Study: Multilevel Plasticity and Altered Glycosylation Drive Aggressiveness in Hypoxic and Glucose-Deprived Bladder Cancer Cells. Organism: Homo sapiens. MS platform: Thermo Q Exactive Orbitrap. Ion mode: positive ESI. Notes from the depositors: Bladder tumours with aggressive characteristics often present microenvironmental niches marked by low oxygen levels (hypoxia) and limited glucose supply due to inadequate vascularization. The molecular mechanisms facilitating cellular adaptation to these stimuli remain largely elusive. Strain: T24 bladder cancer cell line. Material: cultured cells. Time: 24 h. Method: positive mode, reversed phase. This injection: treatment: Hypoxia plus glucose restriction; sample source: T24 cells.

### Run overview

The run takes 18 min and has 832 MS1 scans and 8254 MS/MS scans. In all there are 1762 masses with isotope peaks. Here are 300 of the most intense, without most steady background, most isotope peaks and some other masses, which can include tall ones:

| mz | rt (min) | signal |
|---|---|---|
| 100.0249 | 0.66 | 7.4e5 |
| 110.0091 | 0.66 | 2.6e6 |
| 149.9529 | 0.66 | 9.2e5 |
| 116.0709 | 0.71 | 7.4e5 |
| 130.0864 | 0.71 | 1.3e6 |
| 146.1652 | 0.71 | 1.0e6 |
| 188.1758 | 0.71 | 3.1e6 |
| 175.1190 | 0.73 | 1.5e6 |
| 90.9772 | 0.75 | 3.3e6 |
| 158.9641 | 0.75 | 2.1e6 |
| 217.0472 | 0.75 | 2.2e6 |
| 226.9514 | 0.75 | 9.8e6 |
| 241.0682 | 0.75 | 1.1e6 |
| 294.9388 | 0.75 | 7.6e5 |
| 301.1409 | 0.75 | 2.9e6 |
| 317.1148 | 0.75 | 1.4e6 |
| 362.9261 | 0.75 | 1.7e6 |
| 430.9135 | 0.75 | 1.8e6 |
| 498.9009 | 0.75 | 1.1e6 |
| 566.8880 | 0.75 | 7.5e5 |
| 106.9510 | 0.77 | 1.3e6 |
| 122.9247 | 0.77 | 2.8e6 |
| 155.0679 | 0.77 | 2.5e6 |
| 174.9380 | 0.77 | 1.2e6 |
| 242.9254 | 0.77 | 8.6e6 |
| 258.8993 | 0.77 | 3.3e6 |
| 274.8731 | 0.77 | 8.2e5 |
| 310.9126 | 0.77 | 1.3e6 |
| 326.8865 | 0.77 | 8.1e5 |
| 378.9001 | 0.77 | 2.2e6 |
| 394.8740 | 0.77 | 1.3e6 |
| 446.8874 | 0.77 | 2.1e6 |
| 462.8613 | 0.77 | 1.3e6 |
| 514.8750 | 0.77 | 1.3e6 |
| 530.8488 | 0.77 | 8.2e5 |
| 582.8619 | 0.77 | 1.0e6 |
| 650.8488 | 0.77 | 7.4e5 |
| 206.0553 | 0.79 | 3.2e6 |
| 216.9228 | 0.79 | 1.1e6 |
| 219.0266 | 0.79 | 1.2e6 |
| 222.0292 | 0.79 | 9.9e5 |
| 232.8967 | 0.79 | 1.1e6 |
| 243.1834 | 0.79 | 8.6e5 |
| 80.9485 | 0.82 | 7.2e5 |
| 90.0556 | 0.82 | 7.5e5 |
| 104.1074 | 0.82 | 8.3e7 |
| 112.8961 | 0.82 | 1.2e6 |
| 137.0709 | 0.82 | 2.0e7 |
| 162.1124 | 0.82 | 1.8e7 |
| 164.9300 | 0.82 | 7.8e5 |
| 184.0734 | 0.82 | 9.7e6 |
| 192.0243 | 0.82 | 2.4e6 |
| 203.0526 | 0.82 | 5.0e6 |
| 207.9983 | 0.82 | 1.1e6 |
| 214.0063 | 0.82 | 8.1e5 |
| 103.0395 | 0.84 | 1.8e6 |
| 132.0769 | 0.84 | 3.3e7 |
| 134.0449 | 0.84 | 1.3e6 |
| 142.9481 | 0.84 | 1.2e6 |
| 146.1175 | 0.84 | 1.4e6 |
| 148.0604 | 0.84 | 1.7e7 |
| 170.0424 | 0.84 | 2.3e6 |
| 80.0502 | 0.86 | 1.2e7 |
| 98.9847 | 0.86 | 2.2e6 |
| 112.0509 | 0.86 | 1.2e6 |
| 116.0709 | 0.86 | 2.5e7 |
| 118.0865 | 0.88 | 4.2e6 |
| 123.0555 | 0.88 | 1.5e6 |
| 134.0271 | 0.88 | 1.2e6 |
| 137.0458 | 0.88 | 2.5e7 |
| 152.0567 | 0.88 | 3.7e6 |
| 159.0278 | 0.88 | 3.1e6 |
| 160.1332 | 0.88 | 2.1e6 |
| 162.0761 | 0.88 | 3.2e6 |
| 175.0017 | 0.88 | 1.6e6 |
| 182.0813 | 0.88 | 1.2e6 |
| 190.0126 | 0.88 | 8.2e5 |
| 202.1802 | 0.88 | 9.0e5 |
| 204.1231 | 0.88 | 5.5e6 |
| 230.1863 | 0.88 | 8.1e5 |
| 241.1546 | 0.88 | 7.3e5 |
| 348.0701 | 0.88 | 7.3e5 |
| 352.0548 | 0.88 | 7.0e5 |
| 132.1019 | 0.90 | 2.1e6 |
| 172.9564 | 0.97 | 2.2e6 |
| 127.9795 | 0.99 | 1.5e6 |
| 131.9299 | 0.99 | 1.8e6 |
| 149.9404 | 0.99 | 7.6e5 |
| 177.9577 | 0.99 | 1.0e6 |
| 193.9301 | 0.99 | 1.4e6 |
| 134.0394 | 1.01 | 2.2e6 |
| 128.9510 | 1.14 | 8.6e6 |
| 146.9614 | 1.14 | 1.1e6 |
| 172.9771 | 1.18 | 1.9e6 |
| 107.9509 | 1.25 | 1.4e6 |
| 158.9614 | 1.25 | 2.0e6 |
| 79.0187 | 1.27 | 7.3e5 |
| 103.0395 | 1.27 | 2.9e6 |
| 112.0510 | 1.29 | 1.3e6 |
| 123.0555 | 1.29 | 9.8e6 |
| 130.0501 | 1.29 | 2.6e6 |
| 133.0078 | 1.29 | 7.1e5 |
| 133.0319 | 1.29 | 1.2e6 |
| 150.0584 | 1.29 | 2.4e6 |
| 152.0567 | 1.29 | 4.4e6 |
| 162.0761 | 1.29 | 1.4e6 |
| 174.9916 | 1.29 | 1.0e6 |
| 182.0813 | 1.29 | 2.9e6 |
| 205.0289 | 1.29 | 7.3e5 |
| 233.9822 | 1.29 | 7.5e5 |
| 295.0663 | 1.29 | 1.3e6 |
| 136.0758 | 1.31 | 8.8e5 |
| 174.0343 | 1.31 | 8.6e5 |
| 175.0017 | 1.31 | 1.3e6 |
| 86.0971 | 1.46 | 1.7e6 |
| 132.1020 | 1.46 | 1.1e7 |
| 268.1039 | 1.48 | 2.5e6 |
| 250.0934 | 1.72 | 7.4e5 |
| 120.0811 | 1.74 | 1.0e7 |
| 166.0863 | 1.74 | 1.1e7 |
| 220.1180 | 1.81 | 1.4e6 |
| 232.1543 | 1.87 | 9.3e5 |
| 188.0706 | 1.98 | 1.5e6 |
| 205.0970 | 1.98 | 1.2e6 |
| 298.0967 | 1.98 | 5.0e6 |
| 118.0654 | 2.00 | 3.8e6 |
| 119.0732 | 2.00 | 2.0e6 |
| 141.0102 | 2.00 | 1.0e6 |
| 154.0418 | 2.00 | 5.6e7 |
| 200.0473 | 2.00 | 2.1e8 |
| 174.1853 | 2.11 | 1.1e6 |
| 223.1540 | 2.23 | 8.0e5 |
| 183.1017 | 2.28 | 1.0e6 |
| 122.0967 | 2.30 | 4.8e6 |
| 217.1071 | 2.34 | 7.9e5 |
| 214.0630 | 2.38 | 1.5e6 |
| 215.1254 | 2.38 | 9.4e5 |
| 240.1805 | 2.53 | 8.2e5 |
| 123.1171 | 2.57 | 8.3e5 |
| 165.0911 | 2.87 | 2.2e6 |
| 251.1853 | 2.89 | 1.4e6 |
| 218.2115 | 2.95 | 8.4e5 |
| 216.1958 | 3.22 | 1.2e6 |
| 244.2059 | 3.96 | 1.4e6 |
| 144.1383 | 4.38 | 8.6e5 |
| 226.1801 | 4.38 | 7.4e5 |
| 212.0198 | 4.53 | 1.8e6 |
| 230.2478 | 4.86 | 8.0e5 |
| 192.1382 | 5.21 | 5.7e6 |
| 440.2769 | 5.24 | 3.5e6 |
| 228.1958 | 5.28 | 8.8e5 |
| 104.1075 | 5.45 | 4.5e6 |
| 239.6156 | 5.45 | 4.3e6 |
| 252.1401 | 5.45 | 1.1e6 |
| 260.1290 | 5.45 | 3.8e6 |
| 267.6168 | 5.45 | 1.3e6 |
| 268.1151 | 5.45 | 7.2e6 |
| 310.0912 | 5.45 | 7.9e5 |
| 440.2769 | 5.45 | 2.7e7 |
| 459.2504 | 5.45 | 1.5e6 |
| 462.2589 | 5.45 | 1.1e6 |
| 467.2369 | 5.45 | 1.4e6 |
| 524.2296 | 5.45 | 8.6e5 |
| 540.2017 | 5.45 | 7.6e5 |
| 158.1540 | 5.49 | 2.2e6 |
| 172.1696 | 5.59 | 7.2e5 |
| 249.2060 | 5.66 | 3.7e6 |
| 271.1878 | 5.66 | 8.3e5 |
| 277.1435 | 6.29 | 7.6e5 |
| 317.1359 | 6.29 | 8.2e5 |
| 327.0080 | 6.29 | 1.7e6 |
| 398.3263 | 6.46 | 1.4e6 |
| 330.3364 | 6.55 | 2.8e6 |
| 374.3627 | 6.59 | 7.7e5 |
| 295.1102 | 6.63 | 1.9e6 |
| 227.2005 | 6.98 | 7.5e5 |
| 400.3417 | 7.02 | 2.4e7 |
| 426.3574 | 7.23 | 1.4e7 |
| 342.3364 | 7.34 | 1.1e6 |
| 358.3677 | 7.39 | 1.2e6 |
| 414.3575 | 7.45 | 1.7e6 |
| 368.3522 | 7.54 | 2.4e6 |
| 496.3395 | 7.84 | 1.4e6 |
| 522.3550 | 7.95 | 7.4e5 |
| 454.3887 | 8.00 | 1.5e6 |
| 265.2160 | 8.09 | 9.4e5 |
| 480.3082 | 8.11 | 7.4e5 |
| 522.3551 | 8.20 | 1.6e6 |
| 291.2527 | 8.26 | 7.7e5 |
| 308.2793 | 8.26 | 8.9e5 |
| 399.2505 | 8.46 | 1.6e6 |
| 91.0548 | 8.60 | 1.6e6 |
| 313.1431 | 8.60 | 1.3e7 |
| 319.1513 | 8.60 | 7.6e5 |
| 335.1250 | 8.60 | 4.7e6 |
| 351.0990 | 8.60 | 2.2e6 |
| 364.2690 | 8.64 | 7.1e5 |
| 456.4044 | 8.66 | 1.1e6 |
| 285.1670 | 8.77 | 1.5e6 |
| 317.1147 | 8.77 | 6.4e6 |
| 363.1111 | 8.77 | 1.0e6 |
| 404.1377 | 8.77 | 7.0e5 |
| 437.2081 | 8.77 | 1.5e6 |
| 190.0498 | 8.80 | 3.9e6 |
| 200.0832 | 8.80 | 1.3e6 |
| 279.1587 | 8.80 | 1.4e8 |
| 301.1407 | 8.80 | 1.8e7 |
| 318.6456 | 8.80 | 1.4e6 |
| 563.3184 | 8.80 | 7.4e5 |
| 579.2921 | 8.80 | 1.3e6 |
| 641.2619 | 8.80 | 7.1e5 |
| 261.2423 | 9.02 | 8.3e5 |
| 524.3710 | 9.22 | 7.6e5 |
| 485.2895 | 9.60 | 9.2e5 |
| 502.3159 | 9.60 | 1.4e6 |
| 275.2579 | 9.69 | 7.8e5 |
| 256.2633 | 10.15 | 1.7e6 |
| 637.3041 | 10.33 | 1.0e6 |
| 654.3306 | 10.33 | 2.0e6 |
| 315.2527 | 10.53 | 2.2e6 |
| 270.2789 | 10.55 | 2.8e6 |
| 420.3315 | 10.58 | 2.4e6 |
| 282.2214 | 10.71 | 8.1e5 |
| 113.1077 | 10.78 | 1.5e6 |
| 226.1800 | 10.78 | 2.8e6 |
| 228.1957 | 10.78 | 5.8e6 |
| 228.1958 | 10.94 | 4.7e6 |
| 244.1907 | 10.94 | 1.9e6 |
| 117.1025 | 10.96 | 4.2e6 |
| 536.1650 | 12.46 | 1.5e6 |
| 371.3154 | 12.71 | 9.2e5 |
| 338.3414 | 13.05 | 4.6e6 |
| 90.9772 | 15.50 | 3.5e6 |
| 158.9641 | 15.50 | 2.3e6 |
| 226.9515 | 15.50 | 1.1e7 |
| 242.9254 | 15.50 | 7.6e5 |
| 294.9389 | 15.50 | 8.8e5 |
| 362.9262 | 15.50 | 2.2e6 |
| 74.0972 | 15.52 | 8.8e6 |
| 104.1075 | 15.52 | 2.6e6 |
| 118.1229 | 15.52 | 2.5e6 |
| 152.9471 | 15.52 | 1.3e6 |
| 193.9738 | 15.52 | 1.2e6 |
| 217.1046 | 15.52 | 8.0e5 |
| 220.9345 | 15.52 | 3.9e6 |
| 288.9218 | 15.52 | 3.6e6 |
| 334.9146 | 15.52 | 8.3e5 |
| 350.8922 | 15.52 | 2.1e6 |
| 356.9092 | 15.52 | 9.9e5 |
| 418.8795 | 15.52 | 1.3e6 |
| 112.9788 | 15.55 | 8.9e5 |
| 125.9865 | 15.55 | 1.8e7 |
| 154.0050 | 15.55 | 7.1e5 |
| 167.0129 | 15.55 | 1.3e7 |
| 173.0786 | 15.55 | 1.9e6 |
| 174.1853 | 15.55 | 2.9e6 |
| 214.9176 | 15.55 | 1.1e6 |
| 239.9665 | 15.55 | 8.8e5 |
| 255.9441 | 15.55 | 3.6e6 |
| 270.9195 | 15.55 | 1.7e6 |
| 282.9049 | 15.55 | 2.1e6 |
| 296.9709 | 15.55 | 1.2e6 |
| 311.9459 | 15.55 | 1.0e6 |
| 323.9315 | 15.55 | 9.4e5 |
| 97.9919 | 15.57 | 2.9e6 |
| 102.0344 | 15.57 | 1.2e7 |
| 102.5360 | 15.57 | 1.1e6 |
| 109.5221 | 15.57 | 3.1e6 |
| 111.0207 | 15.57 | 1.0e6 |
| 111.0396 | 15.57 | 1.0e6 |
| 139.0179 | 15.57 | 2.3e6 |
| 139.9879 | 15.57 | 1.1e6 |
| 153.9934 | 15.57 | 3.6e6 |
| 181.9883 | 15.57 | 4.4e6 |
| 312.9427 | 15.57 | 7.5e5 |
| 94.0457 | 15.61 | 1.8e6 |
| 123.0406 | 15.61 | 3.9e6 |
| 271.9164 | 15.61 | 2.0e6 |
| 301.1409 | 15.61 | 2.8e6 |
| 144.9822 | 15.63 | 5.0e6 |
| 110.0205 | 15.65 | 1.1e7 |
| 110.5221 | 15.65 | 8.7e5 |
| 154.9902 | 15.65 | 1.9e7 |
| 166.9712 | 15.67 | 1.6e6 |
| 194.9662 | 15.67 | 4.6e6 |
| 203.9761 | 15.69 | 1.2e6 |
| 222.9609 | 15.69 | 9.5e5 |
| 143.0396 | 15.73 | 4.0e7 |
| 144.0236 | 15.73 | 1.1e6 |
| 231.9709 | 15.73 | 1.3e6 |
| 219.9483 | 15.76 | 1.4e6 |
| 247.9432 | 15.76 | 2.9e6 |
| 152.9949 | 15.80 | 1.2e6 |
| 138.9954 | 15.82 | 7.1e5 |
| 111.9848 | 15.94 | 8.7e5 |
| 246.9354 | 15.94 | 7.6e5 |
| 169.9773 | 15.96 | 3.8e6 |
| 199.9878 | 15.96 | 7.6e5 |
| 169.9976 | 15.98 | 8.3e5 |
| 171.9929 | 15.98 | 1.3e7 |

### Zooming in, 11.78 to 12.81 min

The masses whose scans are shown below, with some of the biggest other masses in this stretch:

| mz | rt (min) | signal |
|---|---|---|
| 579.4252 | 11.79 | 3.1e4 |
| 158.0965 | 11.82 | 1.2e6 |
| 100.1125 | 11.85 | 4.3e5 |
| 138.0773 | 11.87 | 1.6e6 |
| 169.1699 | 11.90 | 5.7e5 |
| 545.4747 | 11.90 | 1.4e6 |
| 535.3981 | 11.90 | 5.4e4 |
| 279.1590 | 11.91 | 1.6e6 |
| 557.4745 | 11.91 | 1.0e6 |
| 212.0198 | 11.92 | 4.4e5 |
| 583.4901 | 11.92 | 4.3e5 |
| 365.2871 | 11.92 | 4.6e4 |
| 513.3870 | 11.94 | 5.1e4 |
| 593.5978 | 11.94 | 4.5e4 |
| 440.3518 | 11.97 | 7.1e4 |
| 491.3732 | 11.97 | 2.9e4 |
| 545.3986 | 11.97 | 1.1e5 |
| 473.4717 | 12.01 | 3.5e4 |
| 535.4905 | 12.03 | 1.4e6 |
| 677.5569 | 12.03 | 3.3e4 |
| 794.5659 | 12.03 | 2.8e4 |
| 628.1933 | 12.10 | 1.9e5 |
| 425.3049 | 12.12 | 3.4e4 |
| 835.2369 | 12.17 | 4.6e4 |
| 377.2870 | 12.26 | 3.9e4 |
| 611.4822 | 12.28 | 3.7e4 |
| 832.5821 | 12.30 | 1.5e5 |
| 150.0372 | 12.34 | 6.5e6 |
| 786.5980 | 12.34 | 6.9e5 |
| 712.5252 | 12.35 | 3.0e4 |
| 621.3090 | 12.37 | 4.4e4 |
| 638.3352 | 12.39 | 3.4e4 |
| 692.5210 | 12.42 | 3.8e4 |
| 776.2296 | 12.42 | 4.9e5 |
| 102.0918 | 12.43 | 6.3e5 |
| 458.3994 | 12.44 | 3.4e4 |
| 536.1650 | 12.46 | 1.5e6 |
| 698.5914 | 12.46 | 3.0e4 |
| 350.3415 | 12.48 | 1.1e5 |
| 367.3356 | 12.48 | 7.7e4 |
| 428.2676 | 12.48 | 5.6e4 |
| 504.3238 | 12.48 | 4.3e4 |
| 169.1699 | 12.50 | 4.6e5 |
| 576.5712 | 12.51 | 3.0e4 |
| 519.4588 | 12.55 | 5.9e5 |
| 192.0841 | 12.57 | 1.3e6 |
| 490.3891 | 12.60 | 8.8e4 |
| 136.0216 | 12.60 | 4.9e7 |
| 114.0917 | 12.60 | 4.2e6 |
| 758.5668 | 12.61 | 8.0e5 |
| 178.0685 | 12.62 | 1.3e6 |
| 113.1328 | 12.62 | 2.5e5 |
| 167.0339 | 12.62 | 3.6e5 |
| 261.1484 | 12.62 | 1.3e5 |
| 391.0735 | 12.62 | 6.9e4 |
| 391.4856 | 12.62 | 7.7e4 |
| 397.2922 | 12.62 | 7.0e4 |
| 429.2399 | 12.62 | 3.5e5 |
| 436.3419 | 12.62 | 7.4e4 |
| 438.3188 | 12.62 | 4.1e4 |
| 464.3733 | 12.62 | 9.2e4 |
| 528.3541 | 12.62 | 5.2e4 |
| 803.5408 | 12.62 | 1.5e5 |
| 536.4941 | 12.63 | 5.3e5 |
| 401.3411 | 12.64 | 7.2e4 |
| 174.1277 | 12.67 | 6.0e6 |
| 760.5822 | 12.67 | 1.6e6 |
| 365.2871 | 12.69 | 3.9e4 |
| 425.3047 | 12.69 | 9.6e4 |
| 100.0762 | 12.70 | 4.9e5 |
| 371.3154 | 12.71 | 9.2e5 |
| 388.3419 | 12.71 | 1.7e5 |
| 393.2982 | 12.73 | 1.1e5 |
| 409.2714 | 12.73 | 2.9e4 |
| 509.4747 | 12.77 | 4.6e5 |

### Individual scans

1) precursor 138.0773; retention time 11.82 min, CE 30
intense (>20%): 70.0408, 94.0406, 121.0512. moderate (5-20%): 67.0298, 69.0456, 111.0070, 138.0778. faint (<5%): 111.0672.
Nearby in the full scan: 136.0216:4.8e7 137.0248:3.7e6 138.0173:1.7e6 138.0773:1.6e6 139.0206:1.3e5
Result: Ion C5H8N5+, likely [M+H]+ of C5H7N5; structure open. The spectrum may be mixed.
Fragment ions:
67.0298 C3H3N2+
69.0456 C3H5N2+
94.0406 C4H4N3+
121.0512 C5H5N4+
138.0778 C5H8N5+ (precursor)

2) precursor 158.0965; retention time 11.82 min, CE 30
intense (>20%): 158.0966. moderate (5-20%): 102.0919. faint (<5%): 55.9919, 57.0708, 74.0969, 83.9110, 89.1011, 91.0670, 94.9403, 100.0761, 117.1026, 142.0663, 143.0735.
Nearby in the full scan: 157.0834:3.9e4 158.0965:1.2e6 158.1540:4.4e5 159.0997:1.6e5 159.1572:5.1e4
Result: Best ion formula, uncertain: C11H12N+. A better scan would help confirm this.

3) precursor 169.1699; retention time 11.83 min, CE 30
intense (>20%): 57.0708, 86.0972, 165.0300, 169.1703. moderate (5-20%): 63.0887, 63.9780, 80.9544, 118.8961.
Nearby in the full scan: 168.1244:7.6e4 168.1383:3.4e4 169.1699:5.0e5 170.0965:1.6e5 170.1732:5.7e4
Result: Ion C10H21N2+, likely [M+H]+ of C10H20N2; structure open.
Chance of each structure for C10H20N2 [M+H]+:
4-Piperidinopiperidine, C1CCN(C2CCNCC2)CC1 (29%)
2-[butyl(methyl)amino]-3-methylbutanenitrile, CCCCN(C)C(C#N)C(C)C (5%)
something else (66%)
Fragment ions:
57.0708 C4H9+
86.0972 C5H12N+
169.1703 C10H21N2+ (precursor)

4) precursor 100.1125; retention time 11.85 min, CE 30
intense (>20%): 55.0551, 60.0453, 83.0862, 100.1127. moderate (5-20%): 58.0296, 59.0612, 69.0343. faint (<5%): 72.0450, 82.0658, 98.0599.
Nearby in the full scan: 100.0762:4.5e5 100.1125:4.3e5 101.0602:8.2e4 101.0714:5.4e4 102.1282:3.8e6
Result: Best ion formula, uncertain: C6H14N+. This spectrum alone may not be enough to confirm it. The spectrum may be mixed.
Fragment ions:
55.0551 C4H7+
83.0862 C6H11+
100.1127 C6H14N+ (precursor)

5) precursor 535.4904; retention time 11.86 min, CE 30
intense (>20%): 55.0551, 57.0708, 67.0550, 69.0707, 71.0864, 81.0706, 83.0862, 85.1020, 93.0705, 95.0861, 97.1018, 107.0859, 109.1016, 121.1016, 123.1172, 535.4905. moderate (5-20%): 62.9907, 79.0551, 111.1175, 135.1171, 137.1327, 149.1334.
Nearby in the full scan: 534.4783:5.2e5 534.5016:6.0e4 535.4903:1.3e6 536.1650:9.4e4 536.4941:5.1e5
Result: Fragments with one fitting formula: 149.1334 C11H17+, 137.1327 C10H17+, 135.1171 C10H15+, 123.1172 C9H15+, 121.1016 C9H13+, 111.1175 C8H15+, 109.1016 C8H13+, 107.0859 C8H11+, 97.1018 C7H13+, 95.0861 C7H11+, 93.0705 C7H9+, 85.1020 C6H13+, 83.0862 C6H11+, 81.0706 C6H9+, 79.0551 C6H7+, 71.0864 C5H11+, 69.0707 C5H9+, 67.0550 C5H7+, 57.0708 C4H9+, 55.0551 C4H7+. Ranked ion formulas (unconfirmed): C35H67OS+, score 0.42. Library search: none.

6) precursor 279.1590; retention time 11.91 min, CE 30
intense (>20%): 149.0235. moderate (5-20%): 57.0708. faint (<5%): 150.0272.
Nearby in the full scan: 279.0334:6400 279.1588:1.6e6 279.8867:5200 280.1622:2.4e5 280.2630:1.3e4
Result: Tentatively Dibutyl phthalate, CCCCOC(=O)c1ccccc1C(=O)OCCCC or a related isomer (C16H22O4, [M+H]+). Likely class: Benzene and substituted derivatives.
Fragment ions:
57.0708 C4H9+
149.0235 C8H5O3+

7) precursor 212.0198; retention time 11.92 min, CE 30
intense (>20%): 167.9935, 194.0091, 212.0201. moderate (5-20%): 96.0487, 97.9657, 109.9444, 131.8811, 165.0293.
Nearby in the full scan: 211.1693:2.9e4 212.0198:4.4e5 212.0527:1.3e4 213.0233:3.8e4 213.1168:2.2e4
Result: [M+H]+ of C9H9NOS2; best candidate, uncertain: 2-(1,3-benzothiazol-2-ylsulfanyl)ethanol, OCCSc1nc2ccccc2s1. A better scan would help confirm this.
Chance of each structure for C9H9NOS2 [M+H]+:
2-(1,3-benzothiazol-2-ylsulfanyl)ethanol, OCCSc1nc2ccccc2s1 (56%)
something else (44%)
Fragment ions:
167.9935 C7H6NS2+
212.0201 C9H10NOS2+ (precursor)

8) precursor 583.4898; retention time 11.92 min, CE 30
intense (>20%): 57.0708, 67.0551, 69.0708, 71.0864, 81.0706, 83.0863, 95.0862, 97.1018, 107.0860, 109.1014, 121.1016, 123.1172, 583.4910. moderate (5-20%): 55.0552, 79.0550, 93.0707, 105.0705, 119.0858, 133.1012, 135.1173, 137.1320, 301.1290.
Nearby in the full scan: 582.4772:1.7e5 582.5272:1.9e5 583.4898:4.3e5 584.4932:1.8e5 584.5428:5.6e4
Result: Fragments with one fitting formula: 135.1173 C10H15+, 133.1012 C10H13+, 123.1172 C9H15+, 121.1016 C9H13+, 119.0858 C9H11+, 109.1014 C8H13+, 107.0860 C8H11+, 105.0705 C8H9+, 97.1018 C7H13+, 95.0862 C7H11+, 93.0707 C7H9+, 83.0863 C6H11+, 81.0706 C6H9+, 79.0550 C6H7+, 71.0864 C5H11+, 69.0708 C5H9+, 67.0551 C5H7+, 57.0708 C4H9+, 55.0552 C4H7+. No confident formula. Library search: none.

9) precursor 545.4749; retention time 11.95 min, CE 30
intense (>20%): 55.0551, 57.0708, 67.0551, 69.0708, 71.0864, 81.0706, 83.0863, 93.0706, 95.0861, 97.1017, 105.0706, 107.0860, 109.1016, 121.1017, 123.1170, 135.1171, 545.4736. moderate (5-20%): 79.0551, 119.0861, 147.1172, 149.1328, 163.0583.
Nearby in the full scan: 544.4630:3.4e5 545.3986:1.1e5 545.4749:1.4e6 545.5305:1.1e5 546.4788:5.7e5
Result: Ranked ion formulas (unconfirmed): C32H65O6+, score 0.70. If right, neutral C32H64O6, [M+H]+. Assuming C32H65O6+: assigned product ions: 149.1328 C11H17+, 147.1172 C11H15+, 135.1171 C10H15+, 123.1170 C9H15+, 121.1017 C9H13+, 119.0861 C9H11+, 109.1016 C8H13+, 107.0860 C8H11+, 105.0706 C8H9+, 97.1017 C7H13+, 95.0861 C7H11+, 93.0706 C7H9+, 83.0863 C6H11+, 81.0706 C6H9+, 79.0551 C6H7+, 71.0864 C5H11+, 69.0708 C5H9+, 67.0551 C5H7+, 57.0708 C4H9+, 55.0551 C4H7+. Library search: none.

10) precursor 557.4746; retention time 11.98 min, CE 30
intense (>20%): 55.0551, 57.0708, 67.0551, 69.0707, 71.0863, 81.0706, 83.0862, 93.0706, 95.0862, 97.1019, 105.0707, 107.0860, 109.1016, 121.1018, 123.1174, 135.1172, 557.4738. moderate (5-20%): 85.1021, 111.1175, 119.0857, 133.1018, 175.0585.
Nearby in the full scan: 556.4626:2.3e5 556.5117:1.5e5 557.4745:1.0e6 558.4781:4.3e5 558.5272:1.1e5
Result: Fragments with one fitting formula: 135.1172 C10H15+, 133.1018 C10H13+, 123.1174 C9H15+, 121.1018 C9H13+, 119.0857 C9H11+, 111.1175 C8H15+, 109.1016 C8H13+, 107.0860 C8H11+, 105.0707 C8H9+, 97.1019 C7H13+, 95.0862 C7H11+, 93.0706 C7H9+, 85.1021 C6H13+, 83.0862 C6H11+, 81.0706 C6H9+, 71.0863 C5H11+, 69.0707 C5H9+, 67.0551 C5H7+, 57.0708 C4H9+, 55.0551 C4H7+. No confident formula. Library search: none.

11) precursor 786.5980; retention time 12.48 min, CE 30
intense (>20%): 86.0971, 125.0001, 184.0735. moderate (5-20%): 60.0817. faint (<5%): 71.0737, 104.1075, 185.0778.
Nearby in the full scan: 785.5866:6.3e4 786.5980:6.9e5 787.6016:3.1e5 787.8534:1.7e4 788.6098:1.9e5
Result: Fragments are those of a phosphatidylcholine. Mass fits PC 36:2, C44H84NO8P, as [M+H]+.
Fragment ions:
60.0817 C3H10N+
86.0971 C5H12N+
125.0001 C2H6O4P+
184.0735 C5H15NO4P+

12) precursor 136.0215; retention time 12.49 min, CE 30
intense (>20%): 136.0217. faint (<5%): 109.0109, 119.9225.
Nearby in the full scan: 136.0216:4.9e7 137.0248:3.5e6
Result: The ion is C7H6NS+. May be an in-source fragment.
Fragment ions:
109.0109 C6H5S+
136.0217 C7H6NS+ (precursor)

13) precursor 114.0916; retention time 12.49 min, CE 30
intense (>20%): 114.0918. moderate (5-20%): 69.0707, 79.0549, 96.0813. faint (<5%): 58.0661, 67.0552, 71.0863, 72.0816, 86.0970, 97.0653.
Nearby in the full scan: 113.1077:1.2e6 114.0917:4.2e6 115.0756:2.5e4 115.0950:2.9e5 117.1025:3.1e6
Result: Caprolactam, C6H11NO, [M+H]+, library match (level 2). SMILES O=C1CCCCCN1 Ambiguous: Cyclohexanone oxime (ON=C1CCCCC1) fits too.
Fragment ions:
67.0552 C5H7+
69.0707 C5H9+
71.0863 C5H11+
72.0816 C4H10N+
79.0549 C6H7+
86.0970 C5H12N+
96.0813 C6H10N+
97.0653 C6H9O+
114.0918 C6H12NO+ (precursor)

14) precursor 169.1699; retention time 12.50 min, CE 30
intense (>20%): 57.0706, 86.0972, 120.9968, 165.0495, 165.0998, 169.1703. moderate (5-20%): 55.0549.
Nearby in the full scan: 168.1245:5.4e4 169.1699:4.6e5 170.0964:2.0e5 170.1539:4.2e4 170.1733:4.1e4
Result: Ion C10H21N2+, likely [M+H]+ of C10H20N2; structure open.
Chance of each structure for C10H20N2 [M+H]+:
4-Piperidinopiperidine, C1CCN(C2CCNCC2)CC1 (46%)
N-tert-butyl-1-(2-methylpyrrolidin-1-yl)methanimine, CC1CCCN1C=NC(C)(C)C (8%)
3-methyl-2-[(2-methylpropylamino)methyl]butanenitrile, CC(C)CNCC(C#N)C(C)C (7%)
something else (39%)
Fragment ions:
55.0549 C4H7+
57.0706 C4H9+
86.0972 C5H12N+
169.1703 C10H21N2+ (precursor)

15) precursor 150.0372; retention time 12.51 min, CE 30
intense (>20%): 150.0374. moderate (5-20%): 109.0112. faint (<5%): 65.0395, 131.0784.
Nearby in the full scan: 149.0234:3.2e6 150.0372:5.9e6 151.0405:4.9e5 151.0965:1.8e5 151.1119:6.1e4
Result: The ion is C8H8NS+. Likely class: Benzothiazoles.
Fragment ions:
65.0395 C5H5+
109.0112 C6H5S+
150.0374 C8H8NS+ (precursor)

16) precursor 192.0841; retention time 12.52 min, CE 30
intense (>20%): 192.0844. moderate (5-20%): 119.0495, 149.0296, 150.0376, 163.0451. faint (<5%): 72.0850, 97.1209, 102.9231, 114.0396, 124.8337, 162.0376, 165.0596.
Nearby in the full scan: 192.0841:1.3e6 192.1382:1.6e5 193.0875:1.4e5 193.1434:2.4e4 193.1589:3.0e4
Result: The ion is C11H14NS+.
Fragment ions:
149.0296 C8H7NS+•
150.0376 C8H8NS+
162.0376 C9H8NS+
163.0451 C9H9NS+•
192.0844 C11H14NS+ (precursor)

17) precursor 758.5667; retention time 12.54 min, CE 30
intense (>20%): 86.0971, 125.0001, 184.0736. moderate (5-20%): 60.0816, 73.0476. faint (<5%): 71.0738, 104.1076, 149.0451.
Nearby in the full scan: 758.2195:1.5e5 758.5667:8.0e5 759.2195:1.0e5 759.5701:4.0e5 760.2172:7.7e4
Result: Lipid: PC 34:2 (C42H80NO8P, [M+H]+).
Fragment ions:
60.0816 C3H10N+
86.0971 C5H12N+
125.0001 C2H6O4P+
184.0736 C5H15NO4P+

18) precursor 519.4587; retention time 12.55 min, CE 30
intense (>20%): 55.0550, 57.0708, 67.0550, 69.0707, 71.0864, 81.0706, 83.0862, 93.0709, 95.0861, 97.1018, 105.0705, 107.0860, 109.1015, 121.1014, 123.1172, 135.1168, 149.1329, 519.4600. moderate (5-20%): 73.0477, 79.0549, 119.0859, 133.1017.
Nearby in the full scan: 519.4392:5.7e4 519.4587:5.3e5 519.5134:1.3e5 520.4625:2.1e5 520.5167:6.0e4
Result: Precursor ion composition C34H63OS+; no structure assigned.
Fragment ions:
55.0550 C4H7+
57.0708 C4H9+
67.0550 C5H7+
69.0707 C5H9+
71.0864 C5H11+
79.0549 C6H7+
81.0706 C6H9+
83.0862 C6H11+
93.0709 C7H9+
95.0861 C7H11+
97.1018 C7H13+
105.0705 C8H9+
107.0860 C8H11+
109.1015 C8H13+
119.0859 C9H11+
121.1014 C9H13+
123.1172 C9H15+
133.1017 C10H13+
135.1168 C10H15+
149.1329 C11H17+
519.4600 C34H63OS+ (precursor)

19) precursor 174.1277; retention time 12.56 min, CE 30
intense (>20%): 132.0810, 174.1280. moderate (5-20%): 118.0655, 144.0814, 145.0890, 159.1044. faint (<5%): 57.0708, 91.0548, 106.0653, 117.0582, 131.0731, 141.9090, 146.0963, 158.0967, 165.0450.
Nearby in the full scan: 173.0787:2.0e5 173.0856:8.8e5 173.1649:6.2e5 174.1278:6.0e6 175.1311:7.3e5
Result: Level 2: 2,2,4-Trimethyl-1,2-dihydroquinoline | C12H15N | [M+H]+ | CC1=CC(C)(C)Nc2ccccc21.
Fragment ions:
118.0655 C8H8N+
132.0810 C9H10N+
144.0814 C10H10N+
145.0890 C10H11N+•
158.0967 C11H12N+
159.1044 C11H13N+•
174.1280 C12H16N+ (precursor)

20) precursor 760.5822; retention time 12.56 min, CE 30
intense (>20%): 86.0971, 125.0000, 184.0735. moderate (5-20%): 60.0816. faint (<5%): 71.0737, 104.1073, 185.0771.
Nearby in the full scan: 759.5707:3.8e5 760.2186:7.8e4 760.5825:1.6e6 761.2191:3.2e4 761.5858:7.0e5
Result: Fragments are those of a phosphatidylcholine. Mass fits PC 34:1, C42H82NO8P, as [M+H]+.
Fragment ions:
60.0816 C3H10N+
86.0971 C5H12N+
125.0000 C2H6O4P+
184.0735 C5H15NO4P+

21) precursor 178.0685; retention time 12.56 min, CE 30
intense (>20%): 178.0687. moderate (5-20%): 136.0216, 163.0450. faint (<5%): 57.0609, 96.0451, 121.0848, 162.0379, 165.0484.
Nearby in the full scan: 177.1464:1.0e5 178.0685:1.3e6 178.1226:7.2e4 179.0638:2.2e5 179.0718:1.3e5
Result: Ion C10H12NS+, likely [M+H]+ of C10H11NS; structure open.
Chance of each structure for C10H11NS [M+H]+:
2-propan-2-yl-1,3-benzothiazole, CC(C)c1nc2ccccc2s1 (7%)
2-propan-2-ylthieno[2,3-b]pyridine, CC(C)c1cc2cccnc2s1 (4%)
something else (89%)
Fragment ions:
136.0216 C7H6NS+
162.0379 C9H8NS+
163.0450 C9H9NS+•
178.0687 C10H12NS+ (precursor)

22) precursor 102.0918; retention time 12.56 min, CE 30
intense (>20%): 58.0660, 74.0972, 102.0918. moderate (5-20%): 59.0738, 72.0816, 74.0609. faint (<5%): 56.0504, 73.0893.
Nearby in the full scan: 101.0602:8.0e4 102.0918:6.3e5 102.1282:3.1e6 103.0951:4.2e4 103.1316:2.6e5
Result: The ion is C5H12NO+.
Fragment ions:
58.0660 C3H8N+
72.0816 C4H10N+
74.0609 C3H8NO+
74.0972 C4H12N+
102.0918 C5H12NO+ (precursor)

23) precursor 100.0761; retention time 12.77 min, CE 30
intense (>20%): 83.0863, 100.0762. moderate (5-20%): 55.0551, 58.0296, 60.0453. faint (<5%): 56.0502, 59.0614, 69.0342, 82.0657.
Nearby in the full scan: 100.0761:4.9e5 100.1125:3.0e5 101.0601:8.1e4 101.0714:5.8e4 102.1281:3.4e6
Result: Best ion formula, uncertain: C5H10NO+.
Chance of each structure for C5H9NO [M+H]+:
alpha-Valerolactam, CCCC1NC1=O (10%)
something else (90%)
Fragment ions:
55.0551 C4H7+
58.0296 C2H4NO+
60.0453 C2H6NO+
69.0342 C4H5O+
82.0657 C5H8N+
100.0762 C5H10NO+ (precursor)

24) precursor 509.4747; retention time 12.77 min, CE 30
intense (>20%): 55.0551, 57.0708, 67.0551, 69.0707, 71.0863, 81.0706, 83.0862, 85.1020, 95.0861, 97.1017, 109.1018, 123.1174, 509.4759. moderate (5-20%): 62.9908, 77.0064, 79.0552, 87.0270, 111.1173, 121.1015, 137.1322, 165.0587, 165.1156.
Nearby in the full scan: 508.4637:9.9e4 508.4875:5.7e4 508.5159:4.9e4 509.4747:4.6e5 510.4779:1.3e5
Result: Fragments with one fitting formula: 123.1174 C9H15+, 121.1015 C9H13+, 111.1173 C8H15+, 109.1018 C8H13+, 97.1017 C7H13+, 95.0861 C7H11+, 85.1020 C6H13+, 83.0862 C6H11+, 81.0706 C6H9+, 79.0552 C6H7+, 71.0863 C5H11+, 69.0707 C5H9+, 67.0551 C5H7+, 57.0708 C4H9+, 55.0551 C4H7+. Ranked ion formulas (unconfirmed): C33H65OS+, score 0.49. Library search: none.

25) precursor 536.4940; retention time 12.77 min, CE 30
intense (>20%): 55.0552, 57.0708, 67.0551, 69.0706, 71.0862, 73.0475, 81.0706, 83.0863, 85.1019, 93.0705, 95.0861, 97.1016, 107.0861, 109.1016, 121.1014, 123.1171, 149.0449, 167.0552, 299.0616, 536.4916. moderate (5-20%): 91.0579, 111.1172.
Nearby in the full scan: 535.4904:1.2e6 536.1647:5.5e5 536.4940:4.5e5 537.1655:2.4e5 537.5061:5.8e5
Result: Fragments with one fitting formula: 123.1171 C9H15+, 121.1014 C9H13+, 111.1172 C8H15+, 109.1016 C8H13+, 107.0861 C8H11+, 97.1016 C7H13+, 95.0861 C7H11+, 93.0705 C7H9+, 85.1019 C6H13+, 83.0863 C6H11+, 81.0706 C6H9+, 71.0862 C5H11+, 69.0706 C5H9+, 67.0551 C5H7+, 57.0708 C4H9+, 55.0552 C4H7+. No confident formula. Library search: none. The spectrum may be mixed.

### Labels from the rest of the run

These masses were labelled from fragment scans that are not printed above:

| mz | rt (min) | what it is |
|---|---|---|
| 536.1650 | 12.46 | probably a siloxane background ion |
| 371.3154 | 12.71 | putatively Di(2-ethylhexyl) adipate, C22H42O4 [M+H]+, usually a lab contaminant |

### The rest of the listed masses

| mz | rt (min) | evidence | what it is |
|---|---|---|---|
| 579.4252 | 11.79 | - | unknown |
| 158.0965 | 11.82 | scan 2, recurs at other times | tentatively C11H12N+ (perhaps background, or a peak's tail) |
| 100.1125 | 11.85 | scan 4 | tentatively C6H14N+ (the spectrum may be mixed) |
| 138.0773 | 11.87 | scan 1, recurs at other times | probably C5H7N5 [M+H]+ (the spectrum may be mixed) (perhaps background, or a peak's tail) |
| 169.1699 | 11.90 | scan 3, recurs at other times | probably C10H20N2 [M+H]+ (perhaps background, or a peak's tail) |
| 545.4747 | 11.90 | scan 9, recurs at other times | unknown (perhaps background, or a peak's tail) |
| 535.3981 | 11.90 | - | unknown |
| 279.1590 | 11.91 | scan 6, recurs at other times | tentatively Dibutyl phthalate or an isomer, C16H22O4 [M+H]+, usually a lab contaminant (perhaps background, or a peak's tail) |
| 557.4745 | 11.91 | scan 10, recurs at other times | unknown (perhaps background, or a peak's tail) |
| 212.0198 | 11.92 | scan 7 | tentatively 2-(1,3-benzothiazol-2-ylsulfanyl)ethanol, C9H9NOS2 [M+H]+, usually a lab contaminant |
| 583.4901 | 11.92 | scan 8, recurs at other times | unknown (perhaps background, or a peak's tail) |
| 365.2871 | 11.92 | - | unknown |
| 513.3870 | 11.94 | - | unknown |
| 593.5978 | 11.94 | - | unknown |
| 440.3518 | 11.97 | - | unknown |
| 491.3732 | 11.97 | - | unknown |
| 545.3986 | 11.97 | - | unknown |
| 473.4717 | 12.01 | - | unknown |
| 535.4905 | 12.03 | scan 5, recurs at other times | unknown (perhaps background, or a peak's tail) |
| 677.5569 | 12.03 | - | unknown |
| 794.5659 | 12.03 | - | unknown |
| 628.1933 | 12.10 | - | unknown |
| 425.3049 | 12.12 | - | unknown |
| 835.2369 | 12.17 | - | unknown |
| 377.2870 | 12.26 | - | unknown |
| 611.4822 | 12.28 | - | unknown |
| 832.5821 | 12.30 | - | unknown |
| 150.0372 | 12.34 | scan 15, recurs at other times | C8H8NS+ (perhaps background, or a peak's tail) |
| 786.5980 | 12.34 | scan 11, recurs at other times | PC 36:2, C44H84NO8P [M+H]+ (perhaps background, or a peak's tail) |
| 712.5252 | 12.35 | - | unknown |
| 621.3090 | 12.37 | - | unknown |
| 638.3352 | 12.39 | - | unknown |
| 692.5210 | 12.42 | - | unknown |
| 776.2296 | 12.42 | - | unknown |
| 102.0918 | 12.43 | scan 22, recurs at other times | C5H12NO+ (perhaps background, or a peak's tail) |
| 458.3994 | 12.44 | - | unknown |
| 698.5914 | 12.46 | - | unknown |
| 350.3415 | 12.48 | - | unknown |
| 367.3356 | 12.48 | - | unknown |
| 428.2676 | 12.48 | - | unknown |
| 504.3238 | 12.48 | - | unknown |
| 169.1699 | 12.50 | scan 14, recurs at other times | probably C10H20N2 [M+H]+ (perhaps background, or a peak's tail) |
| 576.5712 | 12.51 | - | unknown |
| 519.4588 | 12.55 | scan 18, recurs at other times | C34H63OS+ (perhaps background, or a peak's tail) |
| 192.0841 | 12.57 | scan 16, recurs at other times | C11H14NS+ (perhaps background, or a peak's tail) |
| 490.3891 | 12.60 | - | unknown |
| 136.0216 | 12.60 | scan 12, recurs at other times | probably C7H6NS+ (perhaps background, or a peak's tail) |
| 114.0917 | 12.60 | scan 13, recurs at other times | putatively Caprolactam or an isomer, C6H11NO [M+H]+, usually a lab contaminant (perhaps background, or a peak's tail) |
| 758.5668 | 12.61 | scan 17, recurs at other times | PC 34:2, C42H80NO8P [M+H]+ (perhaps background, or a peak's tail) |
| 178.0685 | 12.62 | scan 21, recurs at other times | probably C10H11NS [M+H]+ (perhaps background, or a peak's tail) |
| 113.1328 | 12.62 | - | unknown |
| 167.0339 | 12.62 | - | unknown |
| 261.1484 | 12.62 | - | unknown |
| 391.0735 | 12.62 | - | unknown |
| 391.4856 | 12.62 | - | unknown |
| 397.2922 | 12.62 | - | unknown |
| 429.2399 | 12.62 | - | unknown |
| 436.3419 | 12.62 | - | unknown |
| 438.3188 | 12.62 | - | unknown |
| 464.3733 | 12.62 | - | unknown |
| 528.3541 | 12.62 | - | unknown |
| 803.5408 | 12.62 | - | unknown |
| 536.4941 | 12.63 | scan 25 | unknown |
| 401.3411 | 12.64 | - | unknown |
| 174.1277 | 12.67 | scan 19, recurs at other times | putatively 2,2,4-Trimethyl-1,2-dihydroquinoline, C12H15N [M+H]+, usually a lab contaminant (perhaps background, or a peak's tail) |
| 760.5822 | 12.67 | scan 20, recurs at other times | PC 34:1, C42H82NO8P [M+H]+ (perhaps background, or a peak's tail) |
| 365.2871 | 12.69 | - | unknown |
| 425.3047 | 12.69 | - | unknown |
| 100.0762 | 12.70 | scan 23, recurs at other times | tentatively C5H10NO+ (perhaps background, or a peak's tail) |
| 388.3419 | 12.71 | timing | probably [M+NH4]+ of the molecule that gives 371.3154 (putatively Di(2-ethylhexyl) adipate), usually a lab contaminant |
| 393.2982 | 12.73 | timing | probably [M+Na]+ of the molecule that gives 371.3154 (putatively Di(2-ethylhexyl) adipate), usually a lab contaminant |
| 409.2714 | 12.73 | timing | probably [M+K]+ of the molecule that gives 371.3154 (putatively Di(2-ethylhexyl) adipate), usually a lab contaminant |
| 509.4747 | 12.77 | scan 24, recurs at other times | unknown (perhaps background, or a peak's tail) |

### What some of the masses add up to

- At 12.71 min, 4 masses probably come from one molecule, putatively Di(2-ethylhexyl) adipate (C22H42O4), usually a lab contaminant: 371.3154 [M+H]+, 393.2982 [M+Na]+, 388.3419 [M+NH4]+ and 409.2714 [M+K]+.